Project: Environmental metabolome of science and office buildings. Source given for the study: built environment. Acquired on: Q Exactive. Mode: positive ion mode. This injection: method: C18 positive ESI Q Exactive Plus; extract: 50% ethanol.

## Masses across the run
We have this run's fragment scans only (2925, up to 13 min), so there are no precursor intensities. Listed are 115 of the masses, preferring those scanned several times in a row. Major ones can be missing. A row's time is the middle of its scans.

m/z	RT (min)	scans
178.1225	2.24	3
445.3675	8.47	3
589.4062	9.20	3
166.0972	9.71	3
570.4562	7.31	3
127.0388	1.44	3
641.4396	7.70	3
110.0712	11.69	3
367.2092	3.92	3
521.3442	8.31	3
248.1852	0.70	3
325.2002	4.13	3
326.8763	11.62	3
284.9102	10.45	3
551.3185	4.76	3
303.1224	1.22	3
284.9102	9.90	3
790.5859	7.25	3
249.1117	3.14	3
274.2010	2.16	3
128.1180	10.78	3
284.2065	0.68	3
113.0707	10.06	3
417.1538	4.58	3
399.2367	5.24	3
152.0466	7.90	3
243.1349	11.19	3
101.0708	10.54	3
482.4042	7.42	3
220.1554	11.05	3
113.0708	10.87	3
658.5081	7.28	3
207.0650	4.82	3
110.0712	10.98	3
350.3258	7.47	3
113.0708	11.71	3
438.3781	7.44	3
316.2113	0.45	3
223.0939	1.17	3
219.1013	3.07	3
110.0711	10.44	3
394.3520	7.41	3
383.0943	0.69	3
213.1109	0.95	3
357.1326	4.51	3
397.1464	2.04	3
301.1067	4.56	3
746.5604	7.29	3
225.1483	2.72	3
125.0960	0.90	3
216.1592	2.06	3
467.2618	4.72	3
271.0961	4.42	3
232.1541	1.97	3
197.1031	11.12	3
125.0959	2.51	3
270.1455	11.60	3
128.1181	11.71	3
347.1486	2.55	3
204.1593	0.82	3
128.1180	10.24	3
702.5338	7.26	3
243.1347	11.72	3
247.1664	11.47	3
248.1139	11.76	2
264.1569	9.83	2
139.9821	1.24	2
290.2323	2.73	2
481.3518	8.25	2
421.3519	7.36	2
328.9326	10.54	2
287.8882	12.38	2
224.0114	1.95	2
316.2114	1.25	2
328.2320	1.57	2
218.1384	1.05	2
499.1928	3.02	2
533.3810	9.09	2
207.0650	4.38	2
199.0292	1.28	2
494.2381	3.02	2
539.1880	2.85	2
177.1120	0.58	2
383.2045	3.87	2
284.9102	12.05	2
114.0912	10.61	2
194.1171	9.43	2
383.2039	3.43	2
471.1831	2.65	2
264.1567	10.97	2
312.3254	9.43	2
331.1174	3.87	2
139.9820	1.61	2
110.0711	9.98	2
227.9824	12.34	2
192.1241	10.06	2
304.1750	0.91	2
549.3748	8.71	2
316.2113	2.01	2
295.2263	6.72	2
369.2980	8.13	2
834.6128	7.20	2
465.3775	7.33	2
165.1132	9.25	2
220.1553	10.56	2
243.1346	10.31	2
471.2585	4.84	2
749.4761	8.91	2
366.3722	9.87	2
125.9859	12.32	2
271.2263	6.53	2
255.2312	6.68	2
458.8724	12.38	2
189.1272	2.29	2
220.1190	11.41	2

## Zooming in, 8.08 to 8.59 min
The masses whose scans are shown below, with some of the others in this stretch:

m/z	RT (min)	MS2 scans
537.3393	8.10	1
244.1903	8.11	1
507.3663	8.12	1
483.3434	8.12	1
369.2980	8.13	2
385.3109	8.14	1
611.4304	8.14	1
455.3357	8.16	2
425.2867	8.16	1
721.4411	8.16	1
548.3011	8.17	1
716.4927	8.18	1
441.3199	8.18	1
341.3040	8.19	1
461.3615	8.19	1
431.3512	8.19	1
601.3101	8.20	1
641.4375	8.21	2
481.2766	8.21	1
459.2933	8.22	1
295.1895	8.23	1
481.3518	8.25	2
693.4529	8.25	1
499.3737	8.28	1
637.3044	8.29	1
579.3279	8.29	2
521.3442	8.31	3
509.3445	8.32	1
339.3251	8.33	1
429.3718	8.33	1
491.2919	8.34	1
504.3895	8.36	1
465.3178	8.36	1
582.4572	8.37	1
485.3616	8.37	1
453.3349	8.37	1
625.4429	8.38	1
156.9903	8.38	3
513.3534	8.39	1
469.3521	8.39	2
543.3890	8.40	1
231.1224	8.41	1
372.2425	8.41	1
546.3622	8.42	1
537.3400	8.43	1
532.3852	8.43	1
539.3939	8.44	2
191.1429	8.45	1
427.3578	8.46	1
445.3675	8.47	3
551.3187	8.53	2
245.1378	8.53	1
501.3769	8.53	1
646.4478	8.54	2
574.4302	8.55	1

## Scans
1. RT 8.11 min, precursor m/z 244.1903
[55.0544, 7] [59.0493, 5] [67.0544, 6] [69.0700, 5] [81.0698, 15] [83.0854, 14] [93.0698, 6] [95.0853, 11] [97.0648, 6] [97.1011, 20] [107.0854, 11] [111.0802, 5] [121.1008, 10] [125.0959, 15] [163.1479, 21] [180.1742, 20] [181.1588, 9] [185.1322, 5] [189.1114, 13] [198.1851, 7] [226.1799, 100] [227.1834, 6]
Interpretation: Likely formula C13H25NO3 ([M+H]+, ion C13H26NO3+). (p = 0.95). Class: Fatty Acyls.
Peaks:
- 55.0544: C4H7+ loss of C9H19NO3
- 59.0493: C3H7O+ loss of C10H19NO2
- 67.0544: C5H7+ loss of C8H19NO3
- 69.0700: C5H9+ loss of C8H17NO3
- 81.0698: C6H9+ loss of C7H17NO3
- 83.0854: C6H11+ loss of C7H15NO3
- 93.0698: C7H9+
- 95.0853: C7H11+ loss of C6H15NO3
- 97.0648: C6H9O+ loss of C7H17NO2
- 97.1011: C7H13+ loss of C6H13NO3
- 107.0854: C8H11+
- 111.0802: C7H11O+ loss of C6H15NO2
- 163.1479: C12H19+
- 180.1742: C12H22N+ loss of CH2O2 + H2O
- 181.1588: C12H21O+ loss of CH5NO2
- 198.1851: C12H24NO+ loss of CH2O2
- 226.1799: C13H24NO2+ loss of H2O
Chance of each structure for C13H25NO3 [M+H]+:
- 21% 13-amino-13-oxotridecanoic acid, NC(=O)CCCCCCCCCCCC(=O)O (in silico)
- 79% not listed

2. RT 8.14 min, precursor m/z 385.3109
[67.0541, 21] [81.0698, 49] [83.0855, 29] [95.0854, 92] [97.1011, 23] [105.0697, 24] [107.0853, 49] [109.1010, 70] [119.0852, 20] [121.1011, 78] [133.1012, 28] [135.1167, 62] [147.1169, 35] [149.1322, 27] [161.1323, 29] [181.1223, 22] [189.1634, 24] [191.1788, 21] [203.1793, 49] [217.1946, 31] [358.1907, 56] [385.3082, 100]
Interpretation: Composition C26H41O2+; not identified further. (p = 1.00). Class: Steroids and steroid derivatives.
Peaks:
- 67.0541: C5H7+
- 81.0698: C6H9+
- 83.0855: C6H11+
- 95.0854: C7H11+
- 97.1011: C7H13+
- 105.0697: C8H9+
- 107.0853: C8H11+
- 109.1010: C8H13+
- 119.0852: C9H11+
- 133.1012: C10H13+
- 135.1167: C10H15+
- 147.1169: C11H15+
- 149.1322: C11H17+
- 161.1323: C12H17+
- 181.1223: C11H17O2+
- 189.1634: C14H21+ loss of C12H20O2
- 191.1788: C14H23+ loss of C12H18O2
- 203.1793: C15H23+ loss of C11H18O2
- 217.1946: C16H25+ loss of C10H16O2
- 385.3082: C26H41O2+ precursor

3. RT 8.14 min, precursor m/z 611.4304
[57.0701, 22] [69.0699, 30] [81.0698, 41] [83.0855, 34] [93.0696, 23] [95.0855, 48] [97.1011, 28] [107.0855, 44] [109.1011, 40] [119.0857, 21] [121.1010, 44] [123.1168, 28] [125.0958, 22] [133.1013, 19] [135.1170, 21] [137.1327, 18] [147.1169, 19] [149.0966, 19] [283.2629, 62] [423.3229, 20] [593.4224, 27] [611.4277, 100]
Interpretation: Level 4: C38H58O6 | [M+H]+.
Peaks:
- 57.0701: C4H9+
- 69.0699: C5H9+
- 81.0698: C6H9+
- 83.0855: C6H11+
- 93.0696: C7H9+
- 95.0855: C7H11+
- 97.1011: C7H13+
- 107.0855: C8H11+
- 109.1011: C8H13+
- 119.0857: C9H11+
- 123.1168: C9H15+
- 133.1013: C10H13+
- 135.1170: C10H15+
- 137.1327: C10H17+
- 147.1169: C11H15+
- 149.0966: C10H13O+
- 283.2629: C18H35O2+
- 611.4277: C38H59O6+ precursor

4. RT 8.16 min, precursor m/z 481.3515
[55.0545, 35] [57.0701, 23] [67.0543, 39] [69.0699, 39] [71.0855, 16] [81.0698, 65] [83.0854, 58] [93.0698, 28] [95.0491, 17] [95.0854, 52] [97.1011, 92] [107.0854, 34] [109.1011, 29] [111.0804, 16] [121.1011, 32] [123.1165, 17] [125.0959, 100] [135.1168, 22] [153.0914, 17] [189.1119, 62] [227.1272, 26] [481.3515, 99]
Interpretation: Ion formula probably C28H49O6+. (p = 0.81).
Peaks:
- 55.0545: C4H7+
- 57.0701: C4H9+
- 67.0543: C5H7+
- 69.0699: C5H9+
- 71.0855: C5H11+
- 81.0698: C6H9+
- 83.0854: C6H11+
- 93.0698: C7H9+
- 95.0491: C6H7O+
- 95.0854: C7H11+
- 97.1011: C7H13+
- 107.0854: C8H11+
- 109.1011: C8H13+
- 111.0804: C7H11O+
- 123.1165: C9H15+
- 135.1168: C10H15+
- 153.0914: C9H13O2+
- 189.1119: C9H17O4+
- 227.1272: C12H19O4+
- 481.3515: C28H49O6+ precursor

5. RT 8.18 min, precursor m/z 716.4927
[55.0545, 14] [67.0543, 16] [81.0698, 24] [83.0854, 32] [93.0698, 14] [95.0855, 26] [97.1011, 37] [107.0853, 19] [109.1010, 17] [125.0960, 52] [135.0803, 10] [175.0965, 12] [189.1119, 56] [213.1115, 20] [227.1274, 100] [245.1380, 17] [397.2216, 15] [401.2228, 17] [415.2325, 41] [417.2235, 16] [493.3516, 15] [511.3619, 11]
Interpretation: Likely formula C38H66O11 ([M+NH4]+, ion C38H70NO11+). (p = 0.92).
Peaks:
- 55.0545: C4H7+
- 67.0543: C5H7+
- 81.0698: C6H9+
- 83.0854: C6H11+
- 93.0698: C7H9+
- 95.0855: C7H11+
- 97.1011: C7H13+
- 107.0853: C8H11+
- 109.1010: C8H13+
- 135.0803: C9H11O+
- 175.0965: C8H15O4+
- 189.1119: C9H17O4+
- 213.1115: C11H17O4+
- 227.1274: C12H19O4+
- 245.1380: C12H21O5+
- 397.2216: C21H33O7+
- 415.2325: C21H35O8+
- 493.3516: C29H49O6+
- 511.3619: C29H51O7+

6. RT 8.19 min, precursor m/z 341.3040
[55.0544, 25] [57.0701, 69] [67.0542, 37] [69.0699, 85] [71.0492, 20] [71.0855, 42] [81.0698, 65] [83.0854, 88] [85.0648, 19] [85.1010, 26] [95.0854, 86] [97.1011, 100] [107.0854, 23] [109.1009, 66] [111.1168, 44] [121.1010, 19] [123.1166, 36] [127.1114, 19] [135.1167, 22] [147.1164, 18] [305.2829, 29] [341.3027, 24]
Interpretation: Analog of FA 22:1; mass difference +1.9793, +O -CH2. (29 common, 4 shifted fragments) Formula C21H40O3, [M+H]+.
Peaks:
- 55.0544: C4H7+
- 57.0701: C4H9+
- 67.0542: C5H7+
- 69.0699: C5H9+
- 71.0492: C4H7O+
- 71.0855: C5H11+
- 81.0698: C6H9+
- 83.0854: C6H11+
- 85.0648: C5H9O+
- 85.1010: C6H13+
- 95.0854: C7H11+
- 97.1011: C7H13+
- 107.0854: C8H11+
- 109.1009: C8H13+
- 111.1168: C8H15+
- 123.1166: C9H15+
- 127.1114: C8H15O+
- 135.1167: C10H15+
- 305.2829: C21H37O+ loss of 2 H2O
- 341.3027: C21H41O3+ precursor

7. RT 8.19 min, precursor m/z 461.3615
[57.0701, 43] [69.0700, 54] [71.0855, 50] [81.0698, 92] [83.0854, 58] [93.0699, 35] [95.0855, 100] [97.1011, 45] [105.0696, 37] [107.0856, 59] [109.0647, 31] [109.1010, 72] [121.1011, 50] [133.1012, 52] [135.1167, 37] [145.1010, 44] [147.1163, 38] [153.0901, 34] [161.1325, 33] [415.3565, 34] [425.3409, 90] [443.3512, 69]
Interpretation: Composition C29H49O4+; not identified further. (p = 0.99).
Peaks:
- 57.0701: C4H9+
- 69.0700: C5H9+
- 71.0855: C5H11+
- 81.0698: C6H9+
- 83.0854: C6H11+
- 93.0699: C7H9+
- 95.0855: C7H11+
- 97.1011: C7H13+
- 105.0696: C8H9+
- 107.0856: C8H11+
- 109.0647: C7H9O+
- 109.1010: C8H13+
- 133.1012: C10H13+
- 135.1167: C10H15+
- 145.1010: C11H13+
- 147.1163: C11H15+
- 153.0901: C9H13O2+
- 161.1325: C12H17+
- 415.3565: C28H47O2+ loss of CH2O2
- 425.3409: C29H45O2+ loss of 2 H2O
- 443.3512: C29H47O3+ loss of H2O

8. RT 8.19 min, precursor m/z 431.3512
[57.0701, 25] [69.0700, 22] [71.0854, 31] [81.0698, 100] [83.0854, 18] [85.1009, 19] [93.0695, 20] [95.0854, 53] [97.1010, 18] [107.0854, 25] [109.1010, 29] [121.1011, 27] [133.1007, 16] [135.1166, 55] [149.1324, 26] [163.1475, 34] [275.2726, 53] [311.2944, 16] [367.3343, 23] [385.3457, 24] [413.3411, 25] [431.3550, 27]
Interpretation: Level 3: related to the [M+H]+ ion of Ursolic acid, CC1CCC2(C(=O)O)CCC3(C)C(=CCC4C5(C)CCC(O)C(C)(C)C5CCC43C)C2C1C, with -C2H2 (-26.0157 Da). 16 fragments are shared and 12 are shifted. Ion C28H47O3+, neutral C28H46O3. Treat the relationship as a lead only.
Peaks:
- 57.0701: C4H9+
- 69.0700: C5H9+
- 71.0854: C5H11+
- 81.0698: C6H9+
- 83.0854: C6H11+
- 93.0695: C7H9+
- 95.0854: C7H11+
- 97.1010: C7H13+
- 107.0854: C8H11+
- 109.1010: C8H13+
- 133.1007: C10H13+
- 135.1166: C10H15+
- 149.1324: C11H17+
- 163.1475: C12H19+
- 367.3343: C27H43+ loss of CH2O2 + H2O
- 385.3457: C27H45O+ loss of CH2O2
- 413.3411: C28H45O2+ loss of H2O
- 431.3550: C28H47O3+ precursor

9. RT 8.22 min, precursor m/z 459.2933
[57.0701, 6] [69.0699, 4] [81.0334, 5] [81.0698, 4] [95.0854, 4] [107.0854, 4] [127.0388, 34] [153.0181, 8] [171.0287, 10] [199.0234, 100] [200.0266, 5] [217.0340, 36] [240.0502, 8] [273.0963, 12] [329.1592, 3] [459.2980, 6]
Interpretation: Likely formula C24H42O8 ([M+H]+, ion C24H43O8+). (p = 0.94). Class: Carboxylic acids and derivatives.
Peaks:
- 57.0701: C4H9+
- 81.0334: C5H5O+
- 81.0698: C6H9+
- 95.0854: C7H11+
- 127.0388: C6H7O3+
- 153.0181: C7H5O4+
- 171.0287: C7H7O5+
- 199.0234: C8H7O6+
- 217.0340: C8H9O7+
- 273.0963: C12H17O7+ loss of C12H26O
- 459.2980: C24H43O8+ precursor
Chance of each structure for C24H42O8 [M+H]+:
- 37% tetrabutyl butane-1,2,3,4-tetracarboxylate, CCCCOC(=O)CC(C(=O)OCCCC)C(CC(=O)OCCCC)C(=O)OCCCC
- 13% tetrakis(2-methylpropyl) butane-1,2,3,4-tetracarboxylate, CC(C)COC(=O)CC(C(=O)OCC(C)C)C(CC(=O)OCC(C)C)C(=O)OCC(C)C
- 4% tetrabutan-2-yl butane-1,2,3,4-tetracarboxylate, CCC(C)OC(=O)CC(C(=O)OC(C)CC)C(CC(=O)OC(C)CC)C(=O)OC(C)CC
- 3% tetratert-butyl butane-1,2,3,4-tetracarboxylate, CC(C)(C)OC(=O)CC(C(=O)OC(C)(C)C)C(CC(=O)OC(C)(C)C)C(=O)OC(C)(C)C
- 43% not listed

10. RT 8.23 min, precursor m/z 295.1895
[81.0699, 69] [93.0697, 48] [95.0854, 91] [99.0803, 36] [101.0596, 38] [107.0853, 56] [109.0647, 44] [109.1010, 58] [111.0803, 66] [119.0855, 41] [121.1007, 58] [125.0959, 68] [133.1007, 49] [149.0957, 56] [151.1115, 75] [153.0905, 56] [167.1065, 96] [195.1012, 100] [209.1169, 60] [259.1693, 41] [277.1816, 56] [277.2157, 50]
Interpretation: Composition C17H27O4+; not identified further. (p = 1.00).
Peaks:
- 81.0699: C6H9+
- 93.0697: C7H9+
- 95.0854: C7H11+
- 99.0803: C6H11O+ loss of C11H16O3
- 101.0596: C5H9O2+ loss of C12H18O2
- 107.0853: C8H11+ loss of C9H16O4
- 109.0647: C7H9O+ loss of C10H18O3
- 109.1010: C8H13+ loss of C9H14O4
- 111.0803: C7H11O+ loss of C10H16O3
- 119.0855: C9H11+ loss of C8H16O4
- 133.1007: C10H13+ loss of C7H14O4
- 149.0957: C10H13O+ loss of C7H14O3
- 151.1115: C10H15O+ loss of C7H12O3
- 153.0905: C9H13O2+ loss of C8H14O2
- 167.1065: C10H15O2+ loss of C7H12O2
- 195.1012: C11H15O3+ loss of C6H12O
- 209.1169: C12H17O3+ loss of C5H10O
- 259.1693: C17H23O2+ loss of 2 H2O

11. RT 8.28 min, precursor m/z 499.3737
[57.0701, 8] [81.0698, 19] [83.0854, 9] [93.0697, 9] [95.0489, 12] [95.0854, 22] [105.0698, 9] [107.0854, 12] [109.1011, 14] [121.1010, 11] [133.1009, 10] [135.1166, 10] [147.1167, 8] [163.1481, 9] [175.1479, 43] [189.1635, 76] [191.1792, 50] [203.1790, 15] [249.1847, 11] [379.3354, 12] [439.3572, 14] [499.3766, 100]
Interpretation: Ranked ion formulas (unconfirmed): C27H51N2O6+, score 0.65. Under C27H51N2O6+: fragments: 249.1847 C16H25O2+, 203.1790 C15H23+, 191.1792 C14H23+, 189.1635 C14H21+, 175.1479 C13H19+, 163.1481 C12H19+, 147.1167 C11H15+, 135.1166 C10H15+, 133.1009 C10H13+, 109.1011 C8H13+, 107.0854 C8H11+, 105.0698 C8H9+, 95.0854 C7H11+, 95.0489 C6H7O+, 93.0697 C7H9+, 83.0854 C6H11+, 81.0698 C6H9+, 57.0701 C4H9+. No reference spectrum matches. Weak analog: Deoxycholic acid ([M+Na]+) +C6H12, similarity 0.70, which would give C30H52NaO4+.

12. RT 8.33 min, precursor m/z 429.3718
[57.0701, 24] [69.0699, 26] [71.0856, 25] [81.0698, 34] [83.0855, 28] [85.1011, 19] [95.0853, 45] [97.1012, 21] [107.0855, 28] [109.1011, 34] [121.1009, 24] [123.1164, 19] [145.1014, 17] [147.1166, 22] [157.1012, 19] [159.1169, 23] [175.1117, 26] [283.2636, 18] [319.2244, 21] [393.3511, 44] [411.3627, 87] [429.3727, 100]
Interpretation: Likely formula C29H48O2 ([M+H]+, ion C29H49O2+). (p = 0.76). Class: Steroids and steroid derivatives.
Peaks:
- 57.0701: C4H9+
- 69.0699: C5H9+
- 71.0856: C5H11+
- 81.0698: C6H9+
- 83.0855: C6H11+
- 85.1011: C6H13+
- 95.0853: C7H11+
- 97.1012: C7H13+
- 107.0855: C8H11+
- 109.1011: C8H13+
- 123.1164: C9H15+
- 145.1014: C11H13+
- 147.1166: C11H15+
- 157.1012: C12H13+
- 159.1169: C12H15+
- 175.1117: C12H15O+
- 283.2636: C18H35O2+ loss of C11H14
- 393.3511: C29H45+ loss of 2 H2O
- 411.3627: C29H47O+ loss of H2O
- 429.3727: C29H49O2+ precursor
Chance of each structure for C29H48O2 [M+H]+:
- 10% Stigmastane-3,6-dione, CCC(CCC(C)C1CCC2C3CC(=O)C4CC(=O)CCC4(C)C3CCC12C)C(C)C
- 8% CCC(CCC(C)C1CCC2C3C(=O)C=C4CC(O)CCC4(C)C3CCC12C)C(C)C
- 82% not listed

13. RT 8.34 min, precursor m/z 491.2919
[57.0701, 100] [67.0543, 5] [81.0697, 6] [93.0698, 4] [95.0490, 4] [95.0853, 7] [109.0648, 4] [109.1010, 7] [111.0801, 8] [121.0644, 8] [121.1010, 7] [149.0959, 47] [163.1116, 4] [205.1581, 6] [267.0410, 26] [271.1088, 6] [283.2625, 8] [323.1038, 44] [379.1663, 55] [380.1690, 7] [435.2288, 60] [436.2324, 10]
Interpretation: Likely formula C28H43O5P ([M+H]+, ion C28H44O5P+). (p = 0.94).
Peaks:
- 57.0701: C4H9+
- 67.0543: C5H7+
- 81.0697: C6H9+
- 93.0698: C7H9+
- 95.0853: C7H11+
- 109.0648: C7H9O+
- 109.1010: C8H13+
- 111.0801: C7H11O+
- 121.0644: C8H9O+
- 149.0959: C10H13O+
- 163.1116: C11H15O+
- 205.1581: C14H21O+
- 267.0410: C12H12O5P+
- 271.1088: C13H20O4P+
- 283.2625: C18H35O2+
- 323.1038: C16H20O5P+ loss of C12H24
- 379.1663: C20H28O5P+ loss of C8H16
- 435.2288: C24H36O5P+ loss of C4H8

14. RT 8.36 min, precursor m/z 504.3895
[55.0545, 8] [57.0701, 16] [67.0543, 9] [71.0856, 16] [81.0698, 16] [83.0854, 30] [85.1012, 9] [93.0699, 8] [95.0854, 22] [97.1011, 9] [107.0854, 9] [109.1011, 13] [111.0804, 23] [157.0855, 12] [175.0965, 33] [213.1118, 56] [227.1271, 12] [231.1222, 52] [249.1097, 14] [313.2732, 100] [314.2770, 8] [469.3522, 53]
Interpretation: Likely formula C27H50O7 ([M+NH4]+, ion C27H54NO7+). (p = 0.98). Class: Glycerolipids.
Peaks:
- 55.0545: C4H7+
- 57.0701: C4H9+
- 67.0543: C5H7+
- 71.0856: C5H11+
- 81.0698: C6H9+
- 83.0854: C6H11+
- 85.1012: C6H13+
- 93.0699: C7H9+
- 95.0854: C7H11+
- 97.1011: C7H13+
- 107.0854: C8H11+
- 109.1011: C8H13+
- 111.0804: C7H11O+
- 157.0855: C8H13O3+
- 175.0965: C8H15O4+
- 213.1118: C11H17O4+
- 227.1271: C12H19O4+
- 231.1222: C11H19O5+
- 313.2732: C19H37O3+ loss of C8H17NO4
- 469.3522: C27H49O6+ loss of H2O + NH3

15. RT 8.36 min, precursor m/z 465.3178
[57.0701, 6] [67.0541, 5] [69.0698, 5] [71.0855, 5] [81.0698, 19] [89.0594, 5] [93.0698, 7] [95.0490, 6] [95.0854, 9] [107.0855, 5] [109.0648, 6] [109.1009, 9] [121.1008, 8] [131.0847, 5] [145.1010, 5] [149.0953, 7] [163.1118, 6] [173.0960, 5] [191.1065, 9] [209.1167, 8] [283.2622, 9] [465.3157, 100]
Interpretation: Ion formula probably C25H46NaO6+. Another ion of the same compound would help confirm this. (p = 0.64).
Peaks:
- 57.0701: C4H9+
- 67.0541: C5H7+
- 69.0698: C5H9+
- 71.0855: C5H11+
- 81.0698: C6H9+
- 93.0698: C7H9+
- 95.0490: C6H7O+
- 95.0854: C7H11+
- 107.0855: C8H11+
- 109.0648: C7H9O+
- 109.1009: C8H13+
- 131.0847: C10H11+
- 145.1010: C11H13+
- 149.0953: C10H13O+
- 163.1118: C11H15O+
- 173.0960: C12H13O+
- 191.1065: C12H15O2+
- 209.1167: C12H17O3+
- 283.2622: C18H35O2+ loss of C7H11NaO4
- 465.3157: C25H46NaO6+ precursor

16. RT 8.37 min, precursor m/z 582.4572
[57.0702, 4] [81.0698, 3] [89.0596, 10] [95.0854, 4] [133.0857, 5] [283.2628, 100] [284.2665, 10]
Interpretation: [M+NH4]+ of C30H60O9; probably CCCCCCCCCCCCCCCC(=O)OCCOCCOCCOCCOCCOCCOCCO or a near isomer. (p = 0.70).
Peaks:
- 57.0702: C4H9+
- 89.0596: C4H9O2+
- 133.0857: C6H13O3+
- 283.2628: C18H35O2+

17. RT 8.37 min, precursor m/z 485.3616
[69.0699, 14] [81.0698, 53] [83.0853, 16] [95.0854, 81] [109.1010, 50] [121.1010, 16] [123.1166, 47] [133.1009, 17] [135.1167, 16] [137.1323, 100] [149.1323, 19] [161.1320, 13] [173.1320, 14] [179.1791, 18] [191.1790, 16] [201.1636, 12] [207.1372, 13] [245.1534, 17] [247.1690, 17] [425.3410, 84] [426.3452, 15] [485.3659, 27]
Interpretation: Composition C31H49O4+; not identified further. (p = 1.00). Class: Prenol lipids.
Peaks:
- 69.0699: C5H9+
- 81.0698: C6H9+
- 83.0853: C6H11+
- 95.0854: C7H11+
- 109.1010: C8H13+
- 123.1166: C9H15+
- 133.1009: C10H13+
- 135.1167: C10H15+
- 137.1323: C10H17+
- 149.1323: C11H17+
- 161.1320: C12H17+
- 173.1320: C13H17+
- 179.1791: C13H23+
- 191.1790: C14H23+
- 201.1636: C15H21+
- 207.1372: C13H19O2+
- 245.1534: C16H21O2+
- 247.1690: C16H23O2+
- 425.3410: C29H45O2+ loss of C2H4O2
- 485.3659: C31H49O4+ precursor

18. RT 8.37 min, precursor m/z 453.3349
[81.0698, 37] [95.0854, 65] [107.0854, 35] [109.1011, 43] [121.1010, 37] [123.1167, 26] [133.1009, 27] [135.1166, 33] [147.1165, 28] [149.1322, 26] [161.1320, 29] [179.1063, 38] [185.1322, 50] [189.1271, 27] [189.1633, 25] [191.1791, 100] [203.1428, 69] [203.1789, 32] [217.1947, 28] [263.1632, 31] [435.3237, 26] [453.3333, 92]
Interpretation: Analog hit: Ursolic acid | CC1CCC2(C(=O)O)CCC3(C)C(=CCC4C5(C)CCC(O)C(C)(C)C5CCC43C)C2C1C | [M+H-H2O]+ | delta +13.9793 | +O -H2. 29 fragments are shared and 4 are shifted. Ion formula C30H45O3+. Treat the relationship as a lead only.
Peaks:
- 81.0698: C6H9+
- 95.0854: C7H11+
- 107.0854: C8H11+
- 109.1011: C8H13+
- 123.1167: C9H15+
- 133.1009: C10H13+
- 135.1166: C10H15+
- 147.1165: C11H15+
- 149.1322: C11H17+
- 161.1320: C12H17+
- 189.1271: C13H17O+
- 189.1633: C14H21+
- 191.1791: C14H23+
- 203.1428: C14H19O+
- 203.1789: C15H23+
- 217.1947: C16H25+
- 263.1632: C16H23O3+ loss of C14H22
- 453.3333: C30H45O3+ precursor

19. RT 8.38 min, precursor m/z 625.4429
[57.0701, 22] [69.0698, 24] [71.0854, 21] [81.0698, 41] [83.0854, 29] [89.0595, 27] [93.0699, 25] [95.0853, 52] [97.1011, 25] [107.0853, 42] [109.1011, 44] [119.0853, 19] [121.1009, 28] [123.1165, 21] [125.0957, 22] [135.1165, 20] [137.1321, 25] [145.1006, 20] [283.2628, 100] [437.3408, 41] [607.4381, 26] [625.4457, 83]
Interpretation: Ion formula probably C39H61O6+. This scan alone may not settle the call. (p = 0.58).
Peaks:
- 57.0701: C4H9+
- 69.0698: C5H9+
- 71.0854: C5H11+
- 81.0698: C6H9+
- 83.0854: C6H11+
- 93.0699: C7H9+
- 95.0853: C7H11+
- 97.1011: C7H13+
- 107.0853: C8H11+
- 109.1011: C8H13+
- 119.0853: C9H11+
- 123.1165: C9H15+
- 135.1165: C10H15+
- 137.1321: C10H17+
- 145.1006: C11H13+
- 283.2628: C18H35O2+
- 437.3408: C30H45O2+ loss of C9H16O4
- 625.4457: C39H61O6+ precursor

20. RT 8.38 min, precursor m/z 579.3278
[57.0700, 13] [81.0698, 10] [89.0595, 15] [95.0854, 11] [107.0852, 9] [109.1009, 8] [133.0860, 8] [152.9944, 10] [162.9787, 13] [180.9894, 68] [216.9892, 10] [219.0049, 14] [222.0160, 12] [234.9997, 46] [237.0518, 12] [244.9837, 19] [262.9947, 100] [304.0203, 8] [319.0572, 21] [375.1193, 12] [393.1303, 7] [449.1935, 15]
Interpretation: Likely formula C28H51O10P ([M+H]+, ion C28H52O10P+). (p = 0.82).
Peaks:
- 57.0700: C4H9+
- 81.0698: C6H9+
- 89.0595: C4H9O2+
- 95.0854: C7H11+
- 107.0852: C8H11+
- 109.1009: C8H13+
- 133.0860: C6H13O3+
- 152.9944: C3H6O5P+
- 162.9787: C4H4O5P+
- 180.9894: C4H6O6P+
- 216.9892: C7H6O6P+
- 219.0049: C7H8O6P+
- 222.0160: C10H6O6+•
- 234.9997: C7H8O7P+
- 237.0518: C8H14O6P+
- 244.9837: C8H6O7P+
- 262.9947: C8H8O8P+
- 393.1303: C16H26O9P+ loss of C12H26O
- 449.1935: C20H34O9P+ loss of C8H18O
Chance of each structure for C28H51O10P [M+H]+:
- 18% CCCCOC(=O)CC(C(=O)OCCCC)P(=O)(OCCCC)C(CC(=O)OCCCC)C(=O)OCCCC (in silico)
- 82% not listed

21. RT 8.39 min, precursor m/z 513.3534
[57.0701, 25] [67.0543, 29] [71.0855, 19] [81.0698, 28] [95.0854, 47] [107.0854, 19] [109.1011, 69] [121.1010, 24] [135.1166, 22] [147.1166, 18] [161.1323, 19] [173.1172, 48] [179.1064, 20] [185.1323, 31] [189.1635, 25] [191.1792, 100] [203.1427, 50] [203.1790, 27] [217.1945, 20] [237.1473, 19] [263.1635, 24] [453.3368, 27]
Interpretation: Low-mass fragments fit 173.1172 C9H17O3+, 161.1323 C12H17+, 147.1166 C11H15+, 135.1166 C10H15+, 109.1011 C8H13+, 107.0854 C8H11+, 95.0854 C7H11+, 81.0698 C6H9+, 71.0855 C5H11+, 67.0543 C5H7+, 57.0701 C4H9+. Ranked ion formulas (unconfirmed): C27H49N2O7+, score 0.32; C30H50NaO5+, score 0.14; C25H54O8P+, score 0.11. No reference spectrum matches.

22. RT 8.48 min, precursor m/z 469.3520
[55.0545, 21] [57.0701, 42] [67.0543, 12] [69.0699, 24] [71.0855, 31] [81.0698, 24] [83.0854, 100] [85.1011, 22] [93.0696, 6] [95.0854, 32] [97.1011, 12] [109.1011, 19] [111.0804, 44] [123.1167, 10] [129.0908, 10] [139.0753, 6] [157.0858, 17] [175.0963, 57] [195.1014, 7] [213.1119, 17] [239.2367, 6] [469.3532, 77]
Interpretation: Elutes with scan 14, and together they fit one molecule, C27H50O7, as [M+NH4]+ there and [M+H-H2O]+ here. That would make the ion C27H49O6+.
Peaks:
- 55.0545: C4H7+
- 57.0701: C4H9+
- 67.0543: C5H7+
- 69.0699: C5H9+
- 71.0855: C5H11+
- 81.0698: C6H9+
- 83.0854: C6H11+
- 85.1011: C6H13+
- 93.0696: C7H9+
- 95.0854: C7H11+
- 97.1011: C7H13+
- 109.1011: C8H13+
- 111.0804: C7H11O+
- 123.1167: C9H15+
- 129.0908: C7H13O2+
- 139.0753: C8H11O2+
- 157.0858: C8H13O3+
- 175.0963: C8H15O4+
- 195.1014: C11H15O3+
- 213.1119: C11H17O4+
- 239.2367: C16H31O+
- 469.3532: C27H49O6+ precursor

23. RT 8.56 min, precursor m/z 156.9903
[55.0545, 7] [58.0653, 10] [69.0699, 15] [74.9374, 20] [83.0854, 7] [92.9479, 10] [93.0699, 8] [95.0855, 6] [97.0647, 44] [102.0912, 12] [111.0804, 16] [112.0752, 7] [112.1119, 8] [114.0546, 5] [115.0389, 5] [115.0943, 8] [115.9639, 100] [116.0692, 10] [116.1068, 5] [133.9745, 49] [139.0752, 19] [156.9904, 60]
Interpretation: Likely inorganic or metal-containing ion. This scan alone may not settle the call. (p = 0.78)

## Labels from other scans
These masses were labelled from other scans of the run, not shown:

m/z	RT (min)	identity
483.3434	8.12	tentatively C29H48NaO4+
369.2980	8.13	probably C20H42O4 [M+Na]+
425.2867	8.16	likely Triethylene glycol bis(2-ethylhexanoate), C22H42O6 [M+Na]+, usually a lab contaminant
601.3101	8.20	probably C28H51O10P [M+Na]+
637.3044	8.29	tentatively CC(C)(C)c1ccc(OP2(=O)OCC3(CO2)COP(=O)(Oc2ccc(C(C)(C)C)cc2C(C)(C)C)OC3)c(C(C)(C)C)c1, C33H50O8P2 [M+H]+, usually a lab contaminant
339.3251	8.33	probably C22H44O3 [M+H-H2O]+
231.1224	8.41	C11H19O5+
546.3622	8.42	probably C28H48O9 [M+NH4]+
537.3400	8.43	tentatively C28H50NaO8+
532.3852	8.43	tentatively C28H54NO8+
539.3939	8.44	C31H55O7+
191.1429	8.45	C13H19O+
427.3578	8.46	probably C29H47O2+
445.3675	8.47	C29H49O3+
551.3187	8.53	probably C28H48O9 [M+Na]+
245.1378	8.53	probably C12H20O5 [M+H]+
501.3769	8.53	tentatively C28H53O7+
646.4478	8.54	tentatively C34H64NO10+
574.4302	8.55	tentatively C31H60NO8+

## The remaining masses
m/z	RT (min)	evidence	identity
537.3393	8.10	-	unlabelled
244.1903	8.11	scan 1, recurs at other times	probably C13H25NO3 [M+H]+ (perhaps background, or a peak's tail)
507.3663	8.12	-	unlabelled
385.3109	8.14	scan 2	C26H41O2+
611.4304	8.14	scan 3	probably C38H58O6 [M+H]+
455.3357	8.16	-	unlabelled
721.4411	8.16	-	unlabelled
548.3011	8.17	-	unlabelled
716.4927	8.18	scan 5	probably C38H66O11 [M+NH4]+
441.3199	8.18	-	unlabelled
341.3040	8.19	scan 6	probably C21H40O3 [M+H]+
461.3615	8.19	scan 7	C29H49O4+
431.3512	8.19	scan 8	probably C28H46O3 [M+H]+
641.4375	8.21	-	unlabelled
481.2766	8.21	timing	probably [M+Na]+ of the molecule that gives 459.2933 (C24H42O8)
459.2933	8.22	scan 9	probably C24H42O8 [M+H]+
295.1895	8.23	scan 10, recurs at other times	C17H27O4+ (perhaps background, or a peak's tail)
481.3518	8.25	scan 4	tentatively C28H49O6+
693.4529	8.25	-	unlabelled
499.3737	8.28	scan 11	unlabelled
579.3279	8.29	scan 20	probably C28H51O10P [M+H]+
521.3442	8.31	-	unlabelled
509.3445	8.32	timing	probably [M+Na]+ of the molecule that gives 504.3895 (C27H50O7)
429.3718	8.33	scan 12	probably C29H48O2 [M+H]+
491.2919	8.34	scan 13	probably C28H43O5P [M+H]+
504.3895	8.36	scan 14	probably C27H50O7 [M+NH4]+
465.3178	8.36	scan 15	tentatively C25H46NaO6+
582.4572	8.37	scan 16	likely CCCCCCCCCCCCCCCC(=O)OCCOCCOCCOCCOCCOCCOCCO or an isomer, C30H60O9 [M+NH4]+, usually a lab contaminant
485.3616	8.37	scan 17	C31H49O4+
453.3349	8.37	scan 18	C30H45O3+
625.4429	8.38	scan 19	tentatively C39H61O6+
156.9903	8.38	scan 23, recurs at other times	probably an inorganic or metal-containing ion (perhaps background, or a peak's tail)
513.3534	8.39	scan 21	unlabelled
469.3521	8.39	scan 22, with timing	probably [M+H-H2O]+ of the molecule that gives 504.3895 (C27H50O7)
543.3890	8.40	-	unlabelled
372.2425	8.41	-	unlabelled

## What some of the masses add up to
- At 8.22 min, 2 masses probably come from one molecule, C24H42O8: 459.2933 [M+H]+ and 481.2766 [M+Na]+.
- At 8.36 min, 3 masses probably come from one molecule, C27H50O7: 504.3895 [M+NH4]+, 509.3445 [M+Na]+ and 469.3521 [M+H-H2O]+.